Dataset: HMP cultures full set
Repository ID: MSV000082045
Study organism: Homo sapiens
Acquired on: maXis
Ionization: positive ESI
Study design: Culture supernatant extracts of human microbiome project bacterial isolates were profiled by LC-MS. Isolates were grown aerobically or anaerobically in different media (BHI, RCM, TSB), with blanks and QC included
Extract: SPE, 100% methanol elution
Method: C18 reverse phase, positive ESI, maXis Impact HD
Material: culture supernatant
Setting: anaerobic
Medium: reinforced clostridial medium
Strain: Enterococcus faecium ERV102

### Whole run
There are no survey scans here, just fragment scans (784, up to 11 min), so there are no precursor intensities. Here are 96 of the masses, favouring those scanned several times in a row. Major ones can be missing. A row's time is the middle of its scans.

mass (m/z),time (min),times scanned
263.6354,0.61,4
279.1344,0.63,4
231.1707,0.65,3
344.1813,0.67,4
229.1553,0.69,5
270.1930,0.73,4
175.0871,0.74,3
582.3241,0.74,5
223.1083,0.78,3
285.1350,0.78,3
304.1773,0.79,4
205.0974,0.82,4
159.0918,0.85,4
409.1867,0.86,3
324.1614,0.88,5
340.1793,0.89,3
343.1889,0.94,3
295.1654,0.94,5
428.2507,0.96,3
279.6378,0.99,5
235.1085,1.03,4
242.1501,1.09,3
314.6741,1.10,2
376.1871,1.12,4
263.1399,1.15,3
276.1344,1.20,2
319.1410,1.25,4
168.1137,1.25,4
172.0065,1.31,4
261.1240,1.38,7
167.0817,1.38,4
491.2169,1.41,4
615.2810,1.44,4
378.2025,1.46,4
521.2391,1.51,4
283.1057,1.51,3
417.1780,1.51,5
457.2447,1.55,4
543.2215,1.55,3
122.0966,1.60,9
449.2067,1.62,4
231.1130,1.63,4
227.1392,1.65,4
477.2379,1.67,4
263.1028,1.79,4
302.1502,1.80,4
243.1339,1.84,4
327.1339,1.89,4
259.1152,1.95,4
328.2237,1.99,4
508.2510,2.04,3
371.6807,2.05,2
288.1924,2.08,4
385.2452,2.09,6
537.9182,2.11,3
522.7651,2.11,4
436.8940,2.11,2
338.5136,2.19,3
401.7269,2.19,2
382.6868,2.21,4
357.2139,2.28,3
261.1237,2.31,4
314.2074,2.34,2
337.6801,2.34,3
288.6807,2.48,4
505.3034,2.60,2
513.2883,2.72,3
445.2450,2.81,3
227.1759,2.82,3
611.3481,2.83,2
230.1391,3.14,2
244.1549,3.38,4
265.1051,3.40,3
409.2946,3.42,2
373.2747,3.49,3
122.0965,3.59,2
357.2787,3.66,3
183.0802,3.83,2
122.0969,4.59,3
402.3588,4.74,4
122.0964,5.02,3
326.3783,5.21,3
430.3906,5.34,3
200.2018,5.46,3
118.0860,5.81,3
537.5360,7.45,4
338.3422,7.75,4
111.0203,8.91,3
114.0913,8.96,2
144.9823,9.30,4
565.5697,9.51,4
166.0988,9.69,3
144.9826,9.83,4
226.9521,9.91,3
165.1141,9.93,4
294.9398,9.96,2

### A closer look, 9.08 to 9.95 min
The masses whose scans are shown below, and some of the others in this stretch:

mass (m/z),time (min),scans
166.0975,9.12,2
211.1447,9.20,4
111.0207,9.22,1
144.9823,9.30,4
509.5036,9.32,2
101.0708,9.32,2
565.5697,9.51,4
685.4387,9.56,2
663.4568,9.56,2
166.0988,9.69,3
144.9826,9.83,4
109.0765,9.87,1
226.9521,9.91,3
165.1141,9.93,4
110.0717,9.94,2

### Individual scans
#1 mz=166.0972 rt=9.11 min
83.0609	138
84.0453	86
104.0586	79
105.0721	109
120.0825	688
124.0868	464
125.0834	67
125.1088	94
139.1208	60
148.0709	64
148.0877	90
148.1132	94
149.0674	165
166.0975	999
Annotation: Best ion formula, uncertain: C8H12N3O+. A better scan would help confirm this.

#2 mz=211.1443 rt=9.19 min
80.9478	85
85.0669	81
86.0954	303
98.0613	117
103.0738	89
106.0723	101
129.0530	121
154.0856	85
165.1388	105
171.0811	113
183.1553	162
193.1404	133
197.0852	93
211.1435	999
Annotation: C11H19N2O2+; most likely C11H18N2O2 as [M+H]+. No structure assigned.

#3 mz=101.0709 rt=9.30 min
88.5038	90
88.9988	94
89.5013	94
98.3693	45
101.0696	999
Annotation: Best ion formula, uncertain: C4H9N2O+. A better scan would help confirm this.

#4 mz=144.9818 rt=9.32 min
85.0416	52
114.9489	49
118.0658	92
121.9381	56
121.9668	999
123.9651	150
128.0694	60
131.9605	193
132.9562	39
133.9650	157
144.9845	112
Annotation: Reads as inorganic or metal-containing ion. (p = 0.80)

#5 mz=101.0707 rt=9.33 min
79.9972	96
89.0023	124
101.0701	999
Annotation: Best ion formula, uncertain: C4H9N2O+. A better scan would help confirm this.

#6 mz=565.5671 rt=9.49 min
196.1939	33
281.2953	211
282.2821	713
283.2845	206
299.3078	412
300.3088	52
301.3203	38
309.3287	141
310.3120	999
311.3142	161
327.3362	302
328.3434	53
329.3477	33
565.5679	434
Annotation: [M+H]+ of C36H72N2O2; probably N-[2-(hexadecanoylamino)ethyl]octadecanamide, CCCCCCCCCCCCCCCCCC(=O)NCCNC(=O)CCCCCCCCCCCCCCC or a near isomer. (p = 0.72).
Annotated peaks: 281.2953 C18H37N2+ | 299.3078 C18H39N2O+ | 309.3287 C20H41N2+ | 310.3120 C20H40NO+ | 327.3362 C20H43N2O+ | 565.5679 C36H73N2O2+ precursor

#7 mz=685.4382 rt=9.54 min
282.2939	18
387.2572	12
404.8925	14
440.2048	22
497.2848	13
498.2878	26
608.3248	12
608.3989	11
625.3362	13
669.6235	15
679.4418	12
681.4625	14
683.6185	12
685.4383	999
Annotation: Best ion formula, uncertain: C42H63NaO4P+. A better scan would help confirm this.

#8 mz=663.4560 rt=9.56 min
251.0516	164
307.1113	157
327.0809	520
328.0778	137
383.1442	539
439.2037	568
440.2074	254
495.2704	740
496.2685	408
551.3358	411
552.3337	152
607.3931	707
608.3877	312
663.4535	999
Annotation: The ion is C42H64O4P+. A better scan would help confirm this.

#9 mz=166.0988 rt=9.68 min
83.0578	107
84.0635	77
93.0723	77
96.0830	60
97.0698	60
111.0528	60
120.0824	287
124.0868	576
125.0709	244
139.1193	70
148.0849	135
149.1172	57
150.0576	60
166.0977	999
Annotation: Best ion formula, uncertain: C8H12N3O+. A better scan would help confirm this.

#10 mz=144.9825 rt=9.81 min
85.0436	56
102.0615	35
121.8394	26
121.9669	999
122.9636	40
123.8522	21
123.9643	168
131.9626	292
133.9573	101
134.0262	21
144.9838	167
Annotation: Reads as inorganic or metal-containing ion. (p = 0.80)

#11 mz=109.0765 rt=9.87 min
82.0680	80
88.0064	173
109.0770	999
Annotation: The ion is C6H9N2+. A better scan would help confirm this.

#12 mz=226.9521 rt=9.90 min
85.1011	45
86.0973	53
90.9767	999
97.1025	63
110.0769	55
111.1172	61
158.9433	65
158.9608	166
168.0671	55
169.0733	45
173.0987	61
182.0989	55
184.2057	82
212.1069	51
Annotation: Reads as salt cluster ion. (p = 0.97)

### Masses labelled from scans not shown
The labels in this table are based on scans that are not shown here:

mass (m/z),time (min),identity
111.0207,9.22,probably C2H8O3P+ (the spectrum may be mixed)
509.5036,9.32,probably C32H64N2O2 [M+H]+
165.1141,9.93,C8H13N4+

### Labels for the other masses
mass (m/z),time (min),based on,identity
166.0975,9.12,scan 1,tentatively C8H12N3O+
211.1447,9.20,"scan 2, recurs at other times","probably C11H18N2O2 [M+H]+ (perhaps background, or a peak's tail)"
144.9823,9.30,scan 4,probably an inorganic or metal-containing ion
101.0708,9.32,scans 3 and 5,tentatively C4H9N2O+
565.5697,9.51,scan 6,"likely N-[2-(hexadecanoylamino)ethyl]octadecanamide or an isomer, C36H72N2O2 [M+H]+, usually a lab contaminant"
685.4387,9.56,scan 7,tentatively C42H63NaO4P+
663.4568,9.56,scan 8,probably C42H64O4P+
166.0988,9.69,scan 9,tentatively C8H12N3O+
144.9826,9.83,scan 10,probably an inorganic or metal-containing ion
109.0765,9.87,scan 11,probably C6H9N2+
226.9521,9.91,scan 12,probably a salt cluster ion
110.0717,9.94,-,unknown